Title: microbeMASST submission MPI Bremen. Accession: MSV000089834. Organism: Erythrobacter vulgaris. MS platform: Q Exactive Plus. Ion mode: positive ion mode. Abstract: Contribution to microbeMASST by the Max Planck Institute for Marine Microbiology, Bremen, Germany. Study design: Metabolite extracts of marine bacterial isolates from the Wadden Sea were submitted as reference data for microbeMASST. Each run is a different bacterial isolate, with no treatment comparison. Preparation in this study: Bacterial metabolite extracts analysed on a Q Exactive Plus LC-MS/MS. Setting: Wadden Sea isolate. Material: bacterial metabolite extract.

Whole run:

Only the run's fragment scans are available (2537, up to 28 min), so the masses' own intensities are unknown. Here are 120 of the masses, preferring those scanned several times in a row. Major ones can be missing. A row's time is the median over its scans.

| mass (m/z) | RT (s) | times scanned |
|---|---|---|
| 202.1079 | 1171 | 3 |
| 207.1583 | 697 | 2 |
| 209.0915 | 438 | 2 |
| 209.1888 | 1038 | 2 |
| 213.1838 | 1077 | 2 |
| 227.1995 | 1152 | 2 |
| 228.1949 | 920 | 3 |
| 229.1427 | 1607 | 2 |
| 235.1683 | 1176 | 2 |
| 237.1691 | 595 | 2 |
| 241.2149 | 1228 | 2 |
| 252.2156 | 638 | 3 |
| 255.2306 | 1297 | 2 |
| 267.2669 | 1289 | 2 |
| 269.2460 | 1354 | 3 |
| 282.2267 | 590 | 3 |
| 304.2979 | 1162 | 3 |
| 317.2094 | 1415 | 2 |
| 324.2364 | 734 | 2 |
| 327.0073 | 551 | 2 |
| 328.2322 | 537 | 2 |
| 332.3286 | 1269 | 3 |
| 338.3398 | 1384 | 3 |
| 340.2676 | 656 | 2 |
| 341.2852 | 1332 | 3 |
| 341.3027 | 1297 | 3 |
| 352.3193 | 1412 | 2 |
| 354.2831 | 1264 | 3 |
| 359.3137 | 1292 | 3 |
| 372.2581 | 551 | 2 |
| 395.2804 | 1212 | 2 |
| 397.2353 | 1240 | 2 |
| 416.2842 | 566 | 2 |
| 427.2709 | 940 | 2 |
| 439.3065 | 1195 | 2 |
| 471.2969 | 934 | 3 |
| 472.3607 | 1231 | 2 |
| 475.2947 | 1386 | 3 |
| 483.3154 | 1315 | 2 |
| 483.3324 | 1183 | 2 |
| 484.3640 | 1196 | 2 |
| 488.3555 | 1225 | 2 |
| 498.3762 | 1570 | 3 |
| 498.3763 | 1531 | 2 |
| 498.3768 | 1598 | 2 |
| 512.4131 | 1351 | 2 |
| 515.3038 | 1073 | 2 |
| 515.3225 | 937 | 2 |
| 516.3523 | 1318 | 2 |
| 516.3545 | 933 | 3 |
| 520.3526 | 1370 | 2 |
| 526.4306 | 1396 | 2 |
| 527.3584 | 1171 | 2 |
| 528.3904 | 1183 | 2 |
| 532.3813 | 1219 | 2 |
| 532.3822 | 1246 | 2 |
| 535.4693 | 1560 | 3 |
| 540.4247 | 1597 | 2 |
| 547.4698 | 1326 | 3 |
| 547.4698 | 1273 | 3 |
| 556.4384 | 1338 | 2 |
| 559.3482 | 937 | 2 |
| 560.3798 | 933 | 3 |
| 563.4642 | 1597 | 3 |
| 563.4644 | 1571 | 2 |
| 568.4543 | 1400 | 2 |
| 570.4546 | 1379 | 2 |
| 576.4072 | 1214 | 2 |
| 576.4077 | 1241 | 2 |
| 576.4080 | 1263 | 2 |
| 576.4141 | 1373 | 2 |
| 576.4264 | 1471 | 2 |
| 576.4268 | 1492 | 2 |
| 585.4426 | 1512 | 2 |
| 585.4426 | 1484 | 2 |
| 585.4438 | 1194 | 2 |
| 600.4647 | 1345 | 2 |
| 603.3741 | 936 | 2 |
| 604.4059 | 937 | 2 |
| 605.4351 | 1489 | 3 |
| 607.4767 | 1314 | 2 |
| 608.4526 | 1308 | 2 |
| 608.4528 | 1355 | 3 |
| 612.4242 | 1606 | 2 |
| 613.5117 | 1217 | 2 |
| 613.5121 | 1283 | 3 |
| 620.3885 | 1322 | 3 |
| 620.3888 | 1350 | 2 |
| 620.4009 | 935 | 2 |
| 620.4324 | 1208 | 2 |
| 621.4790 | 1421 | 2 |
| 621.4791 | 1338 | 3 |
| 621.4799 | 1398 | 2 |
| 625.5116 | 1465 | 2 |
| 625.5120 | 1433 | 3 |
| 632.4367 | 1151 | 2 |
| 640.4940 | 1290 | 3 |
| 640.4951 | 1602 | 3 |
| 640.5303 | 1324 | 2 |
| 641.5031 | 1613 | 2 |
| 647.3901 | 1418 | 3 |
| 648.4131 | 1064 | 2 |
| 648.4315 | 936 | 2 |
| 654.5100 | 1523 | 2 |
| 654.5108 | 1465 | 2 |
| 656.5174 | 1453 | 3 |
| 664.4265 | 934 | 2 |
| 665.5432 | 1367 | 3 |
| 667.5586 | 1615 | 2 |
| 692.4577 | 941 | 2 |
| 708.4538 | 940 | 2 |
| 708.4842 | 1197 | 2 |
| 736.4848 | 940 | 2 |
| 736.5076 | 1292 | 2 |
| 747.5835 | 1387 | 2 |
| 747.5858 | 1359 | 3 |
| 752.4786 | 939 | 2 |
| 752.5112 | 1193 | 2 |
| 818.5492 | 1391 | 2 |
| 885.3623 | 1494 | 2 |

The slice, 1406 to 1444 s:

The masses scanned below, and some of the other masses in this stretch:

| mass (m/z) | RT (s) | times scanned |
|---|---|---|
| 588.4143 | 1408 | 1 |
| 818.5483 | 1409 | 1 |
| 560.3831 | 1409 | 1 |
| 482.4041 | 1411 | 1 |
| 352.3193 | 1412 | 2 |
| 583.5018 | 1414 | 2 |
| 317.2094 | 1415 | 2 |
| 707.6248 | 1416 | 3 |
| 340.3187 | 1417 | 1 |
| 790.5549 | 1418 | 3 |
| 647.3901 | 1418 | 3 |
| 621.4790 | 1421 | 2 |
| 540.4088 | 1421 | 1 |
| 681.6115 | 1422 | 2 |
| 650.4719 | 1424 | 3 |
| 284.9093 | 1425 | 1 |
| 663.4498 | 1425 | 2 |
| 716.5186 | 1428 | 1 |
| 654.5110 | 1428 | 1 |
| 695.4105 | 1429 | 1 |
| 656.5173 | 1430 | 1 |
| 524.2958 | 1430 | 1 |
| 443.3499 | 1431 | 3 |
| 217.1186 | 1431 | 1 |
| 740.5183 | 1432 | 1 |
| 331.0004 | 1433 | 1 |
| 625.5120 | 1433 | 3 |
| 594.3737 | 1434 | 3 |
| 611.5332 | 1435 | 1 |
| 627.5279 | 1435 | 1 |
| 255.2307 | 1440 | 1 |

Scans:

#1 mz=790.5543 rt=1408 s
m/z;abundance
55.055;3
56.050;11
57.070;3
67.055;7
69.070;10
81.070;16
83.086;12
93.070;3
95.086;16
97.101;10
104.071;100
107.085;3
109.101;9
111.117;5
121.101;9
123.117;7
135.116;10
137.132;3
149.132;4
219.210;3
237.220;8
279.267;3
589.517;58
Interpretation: Likely the lipid PS 36:1 (C42H80NO10P, [M+H]+).
Annotated peaks:
- 56.050 = C3H6N+
- 67.055 = C5H7+
- 69.070 = C5H9+
- 81.070 = C6H9+
- 83.086 = C6H11+
- 95.086 = C7H11+
- 97.101 = C7H13+
- 104.071 = C4H10NO2+
- 109.101 = C8H13+
- 111.117 = C8H15+
- 121.101 = C9H13+
- 123.117 = C9H15+
- 135.116 = C10H15+
- 237.220 = C16H29O+
- 589.517 = C38H69O4+

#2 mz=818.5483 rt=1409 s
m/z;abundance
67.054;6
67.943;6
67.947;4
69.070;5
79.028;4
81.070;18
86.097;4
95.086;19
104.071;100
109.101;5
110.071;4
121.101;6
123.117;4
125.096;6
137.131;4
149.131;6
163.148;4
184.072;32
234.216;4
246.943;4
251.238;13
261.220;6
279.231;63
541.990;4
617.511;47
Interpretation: By mass alone: 125.096 C8H13O+, 121.101 C9H13+, 109.101 C8H13+, 104.071 C4H10NO2+, 95.086 C7H11+, 81.070 C6H9+, 67.054 C5H7+. No confident formula. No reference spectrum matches.

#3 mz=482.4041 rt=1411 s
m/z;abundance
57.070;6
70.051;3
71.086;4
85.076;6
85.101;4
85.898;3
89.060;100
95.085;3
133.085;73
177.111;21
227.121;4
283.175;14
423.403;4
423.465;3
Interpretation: Ion C25H56NO7+, likely [M+NH4]+ of C25H52O7; structure open.
Annotated peaks:
- 57.070 = C4H9+
- 71.086 = C5H11+
- 85.101 = C6H13+
- 283.175 = C12H27O7+ (loss of C13H29N)

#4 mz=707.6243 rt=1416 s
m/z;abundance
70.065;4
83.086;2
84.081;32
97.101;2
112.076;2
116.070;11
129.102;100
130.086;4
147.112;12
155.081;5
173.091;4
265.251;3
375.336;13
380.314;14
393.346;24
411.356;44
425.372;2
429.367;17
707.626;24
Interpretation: Ion formula probably C43H83N2O5+.
Annotated peaks:
- 70.065 = C4H8N+
- 84.081 = C5H10N+
- 116.070 = C5H10NO2+
- 129.102 = C6H13N2O+
- 147.112 = C6H15N2O2+
- 155.081 = C7H11N2O2+
- 173.091 = C7H13N2O3+
- 375.336 = C24H43N2O+
- 380.314 = C23H42NO3+
- 393.346 = C24H45N2O2+
- 411.356 = C24H47N2O3+
- 429.367 = C24H49N2O4+
- 707.626 = C43H83N2O5+ (precursor)

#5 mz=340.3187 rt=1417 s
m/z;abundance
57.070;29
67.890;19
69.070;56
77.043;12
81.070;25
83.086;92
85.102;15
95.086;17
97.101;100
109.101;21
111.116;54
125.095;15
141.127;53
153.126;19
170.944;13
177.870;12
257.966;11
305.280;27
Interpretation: Ion formula probably C21H42NO2+.
Annotated peaks:
- 57.070 = C4H9+
- 69.070 = C5H9+
- 81.070 = C6H9+
- 83.086 = C6H11+
- 85.102 = C6H13+
- 95.086 = C7H11+
- 97.101 = C7H13+
- 109.101 = C8H13+
- 111.116 = C8H15+
- 125.095 = C8H13O+
- 141.127 = C9H17O+ (loss of C12H25NO)
- 153.126 = C10H17O+ (loss of C11H25NO)

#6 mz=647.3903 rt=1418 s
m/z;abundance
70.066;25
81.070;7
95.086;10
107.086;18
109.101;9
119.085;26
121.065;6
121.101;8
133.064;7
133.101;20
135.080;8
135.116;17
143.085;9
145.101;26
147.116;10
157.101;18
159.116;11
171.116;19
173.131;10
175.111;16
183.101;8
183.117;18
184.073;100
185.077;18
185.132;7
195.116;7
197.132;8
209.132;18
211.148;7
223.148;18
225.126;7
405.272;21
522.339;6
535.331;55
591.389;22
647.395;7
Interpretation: By mass alone: 171.116 C13H15+, 159.116 C12H15+, 157.101 C12H13+, 147.116 C11H15+, 145.101 C11H13+, 143.085 C11H11+, 135.116 C10H15+, 133.101 C10H13+, 121.101 C9H13+, 121.065 C8H9O+, 119.085 C9H11+, 109.101 C8H13+, 107.086 C8H11+, 95.086 C7H11+, 81.070 C6H9+, 70.066 C4H8N+. No confident formula. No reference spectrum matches.

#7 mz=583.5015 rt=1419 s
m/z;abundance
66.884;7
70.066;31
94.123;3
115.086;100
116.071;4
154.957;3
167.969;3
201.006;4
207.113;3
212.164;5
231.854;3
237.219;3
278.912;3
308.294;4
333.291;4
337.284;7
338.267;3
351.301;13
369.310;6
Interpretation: [M+H]+ of C34H66N2O5; a weak lead is CCCCCCCCCCCCCCC(=O)OC(CCCCCC)CCCCCCC(=O)NC(CCCN)C(=O)O or something close to it. Likely class: Carboxylic acids and derivatives.
Annotated peaks:
- 70.066 = C4H8N+
- 115.086 = C5H11N2O+
- 116.071 = C5H10NO2+
- 212.164 = C12H22NO2+
- 337.284 = C20H37N2O2+
- 351.301 = C21H39N2O2+
- 369.310 = C21H41N2O3+
Candidates for C34H66N2O5 [M+H]+, with the chance of each:
- CCCCCCCCCCCCCCC(=O)OC(CCCCCC)CCCCCCC(=O)NC(CCCN)C(=O)O: 0.15
- CCCCCCCCCCCC(CC(=O)NC(CCCN)C(=O)O)OC(=O)CCCCCCCCCCCC(C)C (in silico): 0.05
- none of these: 0.80

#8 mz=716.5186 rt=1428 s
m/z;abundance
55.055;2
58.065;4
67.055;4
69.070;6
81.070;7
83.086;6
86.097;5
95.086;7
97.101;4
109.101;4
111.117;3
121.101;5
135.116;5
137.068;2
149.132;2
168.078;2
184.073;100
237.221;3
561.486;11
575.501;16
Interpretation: Composition C39H75NO8P+; not identified further.
Annotated peaks:
- 67.055 = C5H7+
- 69.070 = C5H9+
- 81.070 = C6H9+
- 83.086 = C6H11+
- 86.097 = C5H12N+
- 95.086 = C7H11+
- 97.101 = C7H13+
- 121.101 = C9H13+
- 135.116 = C10H15+
- 184.073 = C5H15NO4P+
- 561.486 = C36H65O4+ (loss of C3H10NO4P)
- 575.501 = C37H67O4+ (loss of C2H8NO4P)

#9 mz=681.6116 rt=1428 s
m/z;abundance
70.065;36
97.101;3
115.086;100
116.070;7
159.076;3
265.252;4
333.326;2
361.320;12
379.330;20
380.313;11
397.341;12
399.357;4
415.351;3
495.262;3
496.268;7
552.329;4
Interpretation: Ion C41H81N2O5+, likely [M+H]+ of C41H80N2O5; structure open.
Annotated peaks:
- 70.065 = C4H8N+
- 115.086 = C5H11N2O+
- 116.070 = C5H10NO2+
- 361.320 = C23H41N2O+
- 397.341 = C23H45N2O3+
- 399.357 = C23H47N2O3+
Candidates for C41H80N2O5 [M+H]+, with the chance of each:
- CCCCCCCCCCCCCCCCCC(=O)OC(CCCCCCCCCCCCCCC)CC(=O)NC(CCCN)C(=O)O: 0.43
- CCCCCCCCCCCCCCCCCC(=O)OC(CCCCCCCCC)CCCCCCCC(=O)NC(CCCN)C(=O)O: 0.06
- none of these: 0.51

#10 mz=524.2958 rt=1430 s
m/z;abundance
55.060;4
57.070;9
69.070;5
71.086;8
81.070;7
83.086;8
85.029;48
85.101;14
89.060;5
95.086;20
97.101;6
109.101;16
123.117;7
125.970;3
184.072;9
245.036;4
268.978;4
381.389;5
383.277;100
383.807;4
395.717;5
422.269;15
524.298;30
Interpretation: Composition C24H47NO9P+; not identified further.
Annotated peaks:
- 57.070 = C4H9+
- 69.070 = C5H9+
- 71.086 = C5H11+
- 81.070 = C6H9+
- 83.086 = C6H11+
- 85.029 = C4H5O2+
- 85.101 = C6H13+
- 89.060 = C4H9O2+
- 95.086 = C7H11+
- 97.101 = C7H13+
- 109.101 = C8H13+
- 123.117 = C9H15+
- 184.072 = C5H15NO4P+
- 245.036 = C13H10O3P+
- 383.277 = C22H39O5+ (loss of C2H8NO4P)
- 524.298 = C24H47NO9P+ (precursor)

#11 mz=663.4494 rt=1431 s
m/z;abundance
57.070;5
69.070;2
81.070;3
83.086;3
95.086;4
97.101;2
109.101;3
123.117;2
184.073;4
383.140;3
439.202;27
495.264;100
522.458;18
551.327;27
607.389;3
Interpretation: Formula C42H63O4P, ion [M+H]+. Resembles Tris(2,4-di-tert-butylphenyl)phosphate (CC(C)(C)c1ccc(OP(=O)(Oc2ccc(C(C)(C)C)cc2C(C)(C)C)Oc2ccc(C(C)(C)C)cc2C(C)(C)C)c(C(C)(C)C)c1) but not peak for peak; possibly an isomer.
Annotated peaks:
- 383.140 = C22H24O4P+
- 439.202 = C26H32O4P+
- 495.264 = C30H40O4P+ (loss of C12H24)
- 551.327 = C34H48O4P+ (loss of C8H16)
- 607.389 = C38H56O4P+ (loss of C4H8)

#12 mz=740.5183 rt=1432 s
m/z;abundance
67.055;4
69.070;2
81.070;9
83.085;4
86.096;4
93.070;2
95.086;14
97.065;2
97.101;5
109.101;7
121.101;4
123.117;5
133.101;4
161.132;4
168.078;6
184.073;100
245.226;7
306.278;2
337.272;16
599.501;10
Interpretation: Composition C41H75NO8P+; not identified further. Likely class: Glycerophospholipids.
Annotated peaks:
- 67.055 = C5H7+
- 81.070 = C6H9+
- 86.096 = C5H12N+
- 95.086 = C7H11+
- 97.101 = C7H13+
- 109.101 = C8H13+
- 121.101 = C9H13+
- 123.117 = C9H15+
- 168.078 = C5H15NO3P+
- 184.073 = C5H15NO4P+
- 245.226 = C18H29+
- 337.272 = C21H37O3+
- 599.501 = C39H67O4+ (loss of C2H8NO4P)

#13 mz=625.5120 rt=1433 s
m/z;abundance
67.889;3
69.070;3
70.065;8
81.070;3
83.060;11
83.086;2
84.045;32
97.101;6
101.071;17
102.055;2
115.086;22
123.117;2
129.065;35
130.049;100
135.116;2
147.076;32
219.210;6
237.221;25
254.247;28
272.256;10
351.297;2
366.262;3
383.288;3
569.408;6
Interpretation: Ion C36H69N2O6+, likely [M+H]+ of C36H68N2O6; structure open. Likely class: Carboxylic acids and derivatives.
Annotated peaks:
- 70.065 = C4H8N+
- 83.060 = C4H7N2+
- 84.045 = C4H6NO+
- 97.101 = C7H13+
- 101.071 = C4H9N2O+
- 115.086 = C5H11N2O+
- 129.065 = C5H9N2O2+
- 130.049 = C5H8NO3+
- 147.076 = C5H11N2O3+
- 219.210 = C16H27+
- 237.221 = C16H29O+
- 254.247 = C16H32NO+
Candidates for C36H68N2O6 [M+H]+, with the chance of each:
- CC(C)CCCCCCCCCCCC(=O)OC(CCCCCCCCCCC(C)C)CC(=O)NC(CCC(N)=O)C(=O)O (in silico): 0.11
- CCCCCCCCCCCCCC(CC(=O)NC(CCC(N)=O)C(=O)O)OC(=O)CCCCCCCCCCCC(C)C (in silico): 0.04
- none of these: 0.85

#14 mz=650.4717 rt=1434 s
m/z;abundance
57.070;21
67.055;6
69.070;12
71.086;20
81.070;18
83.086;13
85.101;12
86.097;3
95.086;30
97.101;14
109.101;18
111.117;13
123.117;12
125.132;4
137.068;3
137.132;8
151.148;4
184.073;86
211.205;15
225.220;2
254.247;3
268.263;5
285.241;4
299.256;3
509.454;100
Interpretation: Composition C34H69NO8P+; not identified further.
Annotated peaks:
- 57.070 = C4H9+
- 67.055 = C5H7+
- 69.070 = C5H9+
- 71.086 = C5H11+
- 81.070 = C6H9+
- 83.086 = C6H11+
- 85.101 = C6H13+
- 95.086 = C7H11+
- 97.101 = C7H13+
- 109.101 = C8H13+
- 111.117 = C8H15+
- 123.117 = C9H15+
- 125.132 = C9H17+
- 137.132 = C10H17+
- 184.073 = C5H15NO4P+
- 211.205 = C14H27O+
- 268.263 = C17H34NO+
- 509.454 = C32H61O4+ (loss of C2H8NO4P)

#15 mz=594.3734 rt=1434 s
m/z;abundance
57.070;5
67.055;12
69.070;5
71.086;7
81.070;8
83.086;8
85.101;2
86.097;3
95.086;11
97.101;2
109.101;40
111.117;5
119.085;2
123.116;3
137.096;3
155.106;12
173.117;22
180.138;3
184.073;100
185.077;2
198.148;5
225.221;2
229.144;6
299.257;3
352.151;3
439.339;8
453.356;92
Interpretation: Composition C29H57NO9P+; not identified further.
Annotated peaks:
- 57.070 = C4H9+
- 67.055 = C5H7+
- 69.070 = C5H9+
- 71.086 = C5H11+
- 81.070 = C6H9+
- 83.086 = C6H11+
- 95.086 = C7H11+
- 109.101 = C8H13+
- 111.117 = C8H15+
- 155.106 = C9H15O2+
- 173.117 = C9H17O3+
- 184.073 = C5H15NO4P+
- 198.148 = C11H20NO2+
- 229.144 = C12H21O4+
- 453.356 = C27H49O5+ (loss of C2H8NO4P)

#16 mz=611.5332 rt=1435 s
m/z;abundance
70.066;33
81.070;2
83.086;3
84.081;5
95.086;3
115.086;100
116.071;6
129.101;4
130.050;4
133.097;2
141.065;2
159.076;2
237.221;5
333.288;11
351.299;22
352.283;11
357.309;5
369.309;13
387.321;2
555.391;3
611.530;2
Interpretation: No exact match. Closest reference: a known compound, CCCCCCCCCCCCCCC(=O)OC(CCCCCCC)CCCCCCC(=O)NC(CCCN)C(=O)O ([M+H]+ 597.5201), shifted by +14.0157 (+CH2). Likely C36H70N2O5, observed as [M+H]+. Reads as one more CH2 (methylated form or homolog). The link is tentative.
Annotated peaks:
- 70.066 = C4H8N+
- 84.081 = C5H10N+
- 115.086 = C5H11N2O+
- 116.071 = C5H10NO2+
- 129.101 = C6H13N2O+
- 133.097 = C5H13N2O2+
- 141.065 = C6H9N2O2+
- 159.076 = C6H11N2O3+
- 237.221 = C16H29O+
- 333.288 = C21H37N2O+
- 351.299 = C21H39N2O2+
- 352.283 = C21H38NO3+
- 369.309 = C21H41N2O3+
- 611.530 = C36H71N2O5+ (precursor)

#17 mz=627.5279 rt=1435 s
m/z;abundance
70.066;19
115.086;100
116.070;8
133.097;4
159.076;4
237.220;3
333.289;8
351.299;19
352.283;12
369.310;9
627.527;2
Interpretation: Ion C36H71N2O6+, likely [M+H]+ of C36H70N2O6; structure open. Likely class: Carboxylic acids and derivatives.
Annotated peaks:
- 70.066 = C4H8N+
- 115.086 = C5H11N2O+
- 116.070 = C5H10NO2+
- 133.097 = C5H13N2O2+
- 333.289 = C21H37N2O+
- 351.299 = C21H39N2O2+
- 352.283 = C21H38NO3+
- 369.310 = C21H41N2O3+
- 627.527 = C36H71N2O6+ (precursor)

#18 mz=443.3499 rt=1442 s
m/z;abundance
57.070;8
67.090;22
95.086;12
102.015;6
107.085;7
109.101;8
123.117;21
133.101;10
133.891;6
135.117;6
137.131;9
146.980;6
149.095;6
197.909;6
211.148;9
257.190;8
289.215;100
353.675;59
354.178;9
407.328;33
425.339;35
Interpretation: Ion C29H47O3+, likely [M+H]+ of C29H46O3; structure open.
Annotated peaks:
- 57.070 = C4H9+
- 95.086 = C7H11+
- 107.085 = C8H11+
- 109.101 = C8H13+
- 123.117 = C9H15+
- 133.101 = C10H13+
- 135.117 = C10H15+
- 137.131 = C10H17+
- 149.095 = C10H13O+
- 211.148 = C16H19+
- 257.190 = C18H25O+ (loss of C11H22O2)
- 289.215 = C19H29O2+ (loss of C10H18O)
- 425.339 = C29H45O2+ (loss of H2O)
Candidates for C29H46O3 [M+H]+, with the chance of each:
- CC1(CO)CCC2(C)CCC3C(=CC(=O)C4C3(C)CCC3C(C)(C)C(O)CCC34C)C2C1: 0.10
- none of these: 0.90

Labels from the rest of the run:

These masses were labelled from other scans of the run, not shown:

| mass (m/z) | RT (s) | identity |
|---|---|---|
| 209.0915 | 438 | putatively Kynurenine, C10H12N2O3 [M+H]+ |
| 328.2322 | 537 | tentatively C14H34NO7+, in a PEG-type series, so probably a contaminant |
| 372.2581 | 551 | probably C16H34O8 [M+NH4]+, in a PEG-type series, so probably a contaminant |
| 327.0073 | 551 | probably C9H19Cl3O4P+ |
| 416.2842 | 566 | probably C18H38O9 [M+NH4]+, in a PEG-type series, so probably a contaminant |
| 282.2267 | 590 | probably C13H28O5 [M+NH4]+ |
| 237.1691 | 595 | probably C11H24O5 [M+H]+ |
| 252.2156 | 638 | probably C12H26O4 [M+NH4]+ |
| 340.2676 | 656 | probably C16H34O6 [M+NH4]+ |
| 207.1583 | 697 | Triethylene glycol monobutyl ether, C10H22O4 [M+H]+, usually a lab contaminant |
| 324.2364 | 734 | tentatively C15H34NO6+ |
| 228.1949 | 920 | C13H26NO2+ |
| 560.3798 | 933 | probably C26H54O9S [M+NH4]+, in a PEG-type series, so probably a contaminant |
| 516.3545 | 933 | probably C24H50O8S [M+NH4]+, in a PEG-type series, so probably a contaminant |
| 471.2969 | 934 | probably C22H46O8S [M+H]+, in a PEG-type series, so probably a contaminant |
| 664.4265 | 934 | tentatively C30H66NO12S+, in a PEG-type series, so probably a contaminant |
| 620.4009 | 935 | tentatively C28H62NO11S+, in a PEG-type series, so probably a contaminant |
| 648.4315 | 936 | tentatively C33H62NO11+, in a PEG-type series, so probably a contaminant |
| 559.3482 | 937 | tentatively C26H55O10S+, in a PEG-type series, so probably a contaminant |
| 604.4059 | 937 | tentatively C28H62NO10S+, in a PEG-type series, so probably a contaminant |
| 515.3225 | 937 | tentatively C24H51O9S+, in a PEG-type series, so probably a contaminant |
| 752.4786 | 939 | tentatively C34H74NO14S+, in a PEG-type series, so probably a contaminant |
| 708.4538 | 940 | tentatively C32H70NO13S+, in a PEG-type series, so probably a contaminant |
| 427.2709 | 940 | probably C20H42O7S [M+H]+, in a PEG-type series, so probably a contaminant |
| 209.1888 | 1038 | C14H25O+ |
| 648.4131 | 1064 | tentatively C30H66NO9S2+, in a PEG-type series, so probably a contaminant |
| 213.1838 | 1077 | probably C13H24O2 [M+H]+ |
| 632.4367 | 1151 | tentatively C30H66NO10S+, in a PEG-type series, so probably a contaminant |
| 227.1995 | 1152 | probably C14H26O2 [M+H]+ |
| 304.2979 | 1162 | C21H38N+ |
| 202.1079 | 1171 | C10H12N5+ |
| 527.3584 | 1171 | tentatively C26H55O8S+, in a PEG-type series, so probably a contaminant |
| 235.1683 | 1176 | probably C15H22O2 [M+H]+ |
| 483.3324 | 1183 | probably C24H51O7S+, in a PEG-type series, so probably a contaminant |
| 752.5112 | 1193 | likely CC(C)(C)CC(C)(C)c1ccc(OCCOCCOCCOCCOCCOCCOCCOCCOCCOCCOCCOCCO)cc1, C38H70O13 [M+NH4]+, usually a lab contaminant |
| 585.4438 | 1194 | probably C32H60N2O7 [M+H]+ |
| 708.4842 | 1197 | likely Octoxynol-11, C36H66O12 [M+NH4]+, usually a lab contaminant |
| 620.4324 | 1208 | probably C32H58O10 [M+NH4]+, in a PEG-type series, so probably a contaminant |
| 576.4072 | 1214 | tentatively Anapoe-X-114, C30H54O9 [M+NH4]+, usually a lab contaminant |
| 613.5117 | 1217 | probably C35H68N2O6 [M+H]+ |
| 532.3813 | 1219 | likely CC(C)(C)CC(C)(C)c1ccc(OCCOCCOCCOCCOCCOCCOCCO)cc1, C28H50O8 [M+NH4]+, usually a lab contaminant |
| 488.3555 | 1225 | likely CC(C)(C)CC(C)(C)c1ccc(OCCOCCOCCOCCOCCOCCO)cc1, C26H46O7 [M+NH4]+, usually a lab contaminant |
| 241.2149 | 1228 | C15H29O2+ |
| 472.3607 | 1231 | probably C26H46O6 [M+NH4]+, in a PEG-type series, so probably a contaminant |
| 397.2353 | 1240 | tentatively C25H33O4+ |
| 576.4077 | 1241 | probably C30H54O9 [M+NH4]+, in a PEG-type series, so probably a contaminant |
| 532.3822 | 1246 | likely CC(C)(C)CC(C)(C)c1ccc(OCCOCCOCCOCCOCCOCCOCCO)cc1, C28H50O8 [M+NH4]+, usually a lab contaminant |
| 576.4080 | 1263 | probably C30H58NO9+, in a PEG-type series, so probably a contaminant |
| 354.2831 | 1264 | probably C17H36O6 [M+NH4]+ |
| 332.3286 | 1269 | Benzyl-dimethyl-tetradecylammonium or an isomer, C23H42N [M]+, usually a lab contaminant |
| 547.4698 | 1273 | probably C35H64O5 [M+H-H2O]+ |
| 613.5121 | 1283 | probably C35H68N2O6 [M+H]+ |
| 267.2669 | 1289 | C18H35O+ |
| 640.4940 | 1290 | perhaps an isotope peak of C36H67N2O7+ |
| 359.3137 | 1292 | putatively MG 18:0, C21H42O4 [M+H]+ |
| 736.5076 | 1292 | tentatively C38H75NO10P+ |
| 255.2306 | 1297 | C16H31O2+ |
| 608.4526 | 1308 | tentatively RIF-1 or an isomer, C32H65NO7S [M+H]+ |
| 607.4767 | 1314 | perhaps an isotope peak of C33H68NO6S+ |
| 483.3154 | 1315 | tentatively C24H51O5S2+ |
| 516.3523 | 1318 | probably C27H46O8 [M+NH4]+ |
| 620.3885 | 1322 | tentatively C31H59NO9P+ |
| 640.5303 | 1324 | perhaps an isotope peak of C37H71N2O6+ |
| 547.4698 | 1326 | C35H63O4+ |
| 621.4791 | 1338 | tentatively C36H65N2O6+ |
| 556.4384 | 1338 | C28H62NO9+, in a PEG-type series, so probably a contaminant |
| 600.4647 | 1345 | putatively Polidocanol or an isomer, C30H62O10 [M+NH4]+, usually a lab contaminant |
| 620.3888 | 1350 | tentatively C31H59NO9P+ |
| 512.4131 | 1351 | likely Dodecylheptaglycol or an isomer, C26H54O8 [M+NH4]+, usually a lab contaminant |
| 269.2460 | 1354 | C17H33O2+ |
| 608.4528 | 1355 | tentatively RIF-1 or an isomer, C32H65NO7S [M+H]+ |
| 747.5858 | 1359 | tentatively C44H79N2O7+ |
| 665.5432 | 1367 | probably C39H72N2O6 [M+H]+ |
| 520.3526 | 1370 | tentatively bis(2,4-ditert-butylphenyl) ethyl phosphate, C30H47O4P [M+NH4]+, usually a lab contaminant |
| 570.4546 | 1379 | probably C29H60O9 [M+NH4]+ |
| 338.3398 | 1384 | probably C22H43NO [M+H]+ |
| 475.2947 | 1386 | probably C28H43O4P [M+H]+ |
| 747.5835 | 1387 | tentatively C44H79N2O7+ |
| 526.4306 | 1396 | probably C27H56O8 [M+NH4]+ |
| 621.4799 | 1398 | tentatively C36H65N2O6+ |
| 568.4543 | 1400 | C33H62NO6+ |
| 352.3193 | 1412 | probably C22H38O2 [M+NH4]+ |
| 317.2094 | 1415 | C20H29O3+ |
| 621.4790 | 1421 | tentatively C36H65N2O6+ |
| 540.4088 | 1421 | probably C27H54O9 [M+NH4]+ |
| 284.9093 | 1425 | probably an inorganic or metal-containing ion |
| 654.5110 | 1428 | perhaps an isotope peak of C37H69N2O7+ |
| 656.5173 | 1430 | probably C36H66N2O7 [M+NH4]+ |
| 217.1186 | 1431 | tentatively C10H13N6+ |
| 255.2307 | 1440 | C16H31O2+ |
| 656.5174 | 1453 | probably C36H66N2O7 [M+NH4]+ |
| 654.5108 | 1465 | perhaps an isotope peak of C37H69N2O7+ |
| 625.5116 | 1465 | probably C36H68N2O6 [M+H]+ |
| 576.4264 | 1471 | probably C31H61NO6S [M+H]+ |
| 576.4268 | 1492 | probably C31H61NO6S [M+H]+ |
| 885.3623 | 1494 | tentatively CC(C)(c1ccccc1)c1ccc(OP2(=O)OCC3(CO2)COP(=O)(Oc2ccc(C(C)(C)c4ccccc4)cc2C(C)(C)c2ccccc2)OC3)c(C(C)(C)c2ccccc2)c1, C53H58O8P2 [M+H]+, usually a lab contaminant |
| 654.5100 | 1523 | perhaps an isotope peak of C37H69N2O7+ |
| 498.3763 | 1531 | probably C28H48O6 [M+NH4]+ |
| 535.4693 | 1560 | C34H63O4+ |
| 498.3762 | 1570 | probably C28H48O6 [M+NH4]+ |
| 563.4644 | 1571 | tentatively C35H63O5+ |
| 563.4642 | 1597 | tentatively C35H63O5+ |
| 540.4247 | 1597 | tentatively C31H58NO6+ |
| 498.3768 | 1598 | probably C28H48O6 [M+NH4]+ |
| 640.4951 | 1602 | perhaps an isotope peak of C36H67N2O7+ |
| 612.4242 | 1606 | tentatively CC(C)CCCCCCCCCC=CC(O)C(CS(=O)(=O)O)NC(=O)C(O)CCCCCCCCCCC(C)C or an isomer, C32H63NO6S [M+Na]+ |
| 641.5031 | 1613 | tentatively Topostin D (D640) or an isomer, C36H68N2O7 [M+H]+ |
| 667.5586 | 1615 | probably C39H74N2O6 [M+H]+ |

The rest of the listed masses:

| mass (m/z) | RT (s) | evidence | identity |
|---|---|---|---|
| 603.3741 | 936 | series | likely an ethoxylated polymer, one of a series 44.026 Da apart in neutral mass |
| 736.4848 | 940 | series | likely an ethoxylated polymer, one of a series 44.026 Da apart in neutral mass |
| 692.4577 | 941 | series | likely an ethoxylated polymer, one of a series 44.026 Da apart in neutral mass |
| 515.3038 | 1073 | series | likely an ethoxylated polymer, one of a series 44.026 Da apart in neutral mass |
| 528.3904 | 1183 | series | likely an ethoxylated polymer, one of a series 44.026 Da apart in neutral mass |
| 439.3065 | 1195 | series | likely an ethoxylated polymer, one of a series 44.026 Da apart in neutral mass |
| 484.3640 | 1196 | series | likely an ethoxylated polymer, one of a series 44.026 Da apart in neutral mass |
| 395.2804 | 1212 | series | likely an ethoxylated polymer, one of a series 44.026 Da apart in neutral mass |
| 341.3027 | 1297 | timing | probably [M+H-H2O]+ of the molecule that gives 359.3137 (putatively MG 18:0) |
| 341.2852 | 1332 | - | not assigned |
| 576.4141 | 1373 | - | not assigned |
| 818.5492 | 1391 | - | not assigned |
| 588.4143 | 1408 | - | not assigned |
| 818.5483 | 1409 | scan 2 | not assigned |
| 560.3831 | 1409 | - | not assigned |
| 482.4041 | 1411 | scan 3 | probably C25H52O7 [M+NH4]+ |
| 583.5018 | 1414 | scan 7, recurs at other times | tentatively CCCCCCCCCCCCCCC(=O)OC(CCCCCC)CCCCCCC(=O)NC(CCCN)C(=O)O or an isomer, C34H66N2O5 [M+H]+ (perhaps background, or a peak's tail) |
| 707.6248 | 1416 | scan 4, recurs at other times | tentatively C43H83N2O5+ (perhaps background, or a peak's tail) |
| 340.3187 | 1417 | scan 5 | tentatively C21H42NO2+ |
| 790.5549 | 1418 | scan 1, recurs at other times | likely PS 36:1, C42H80NO10P [M+H]+ (perhaps background, or a peak's tail) |
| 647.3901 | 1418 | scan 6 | not assigned |
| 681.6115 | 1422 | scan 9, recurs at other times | probably C41H80N2O5 [M+H]+ (perhaps background, or a peak's tail) |
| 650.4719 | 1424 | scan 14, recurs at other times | C34H69NO8P+ (perhaps background, or a peak's tail) |
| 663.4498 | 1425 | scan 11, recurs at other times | tentatively Tris(2,4-di-tert-butylphenyl)phosphate or an isomer, C42H63O4P [M+H]+, usually a lab contaminant (perhaps background, or a peak's tail) |
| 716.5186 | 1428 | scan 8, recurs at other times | C39H75NO8P+ (perhaps background, or a peak's tail) |
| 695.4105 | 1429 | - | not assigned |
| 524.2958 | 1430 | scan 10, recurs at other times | C24H47NO9P+ (perhaps background, or a peak's tail) |
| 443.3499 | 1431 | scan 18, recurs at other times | probably C29H46O3 [M+H]+ (perhaps background, or a peak's tail) |
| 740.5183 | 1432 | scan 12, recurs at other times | C41H75NO8P+ (perhaps background, or a peak's tail) |
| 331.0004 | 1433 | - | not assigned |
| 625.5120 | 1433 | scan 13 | probably C36H68N2O6 [M+H]+ |
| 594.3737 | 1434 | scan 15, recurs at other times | C29H57NO9P+ (perhaps background, or a peak's tail) |
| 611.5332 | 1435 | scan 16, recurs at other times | probably C36H70N2O5 [M+H]+ (perhaps background, or a peak's tail) |
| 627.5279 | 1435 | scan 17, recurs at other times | probably C36H70N2O6 [M+H]+ (perhaps background, or a peak's tail) |
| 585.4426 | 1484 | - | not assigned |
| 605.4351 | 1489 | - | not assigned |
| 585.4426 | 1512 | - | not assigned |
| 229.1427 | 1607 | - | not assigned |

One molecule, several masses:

- At 1292 s, 2 masses probably come from one molecule, putatively MG 18:0 (C21H42O4): 359.3137 [M+H]+ and 341.3027 [M+H-H2O]+.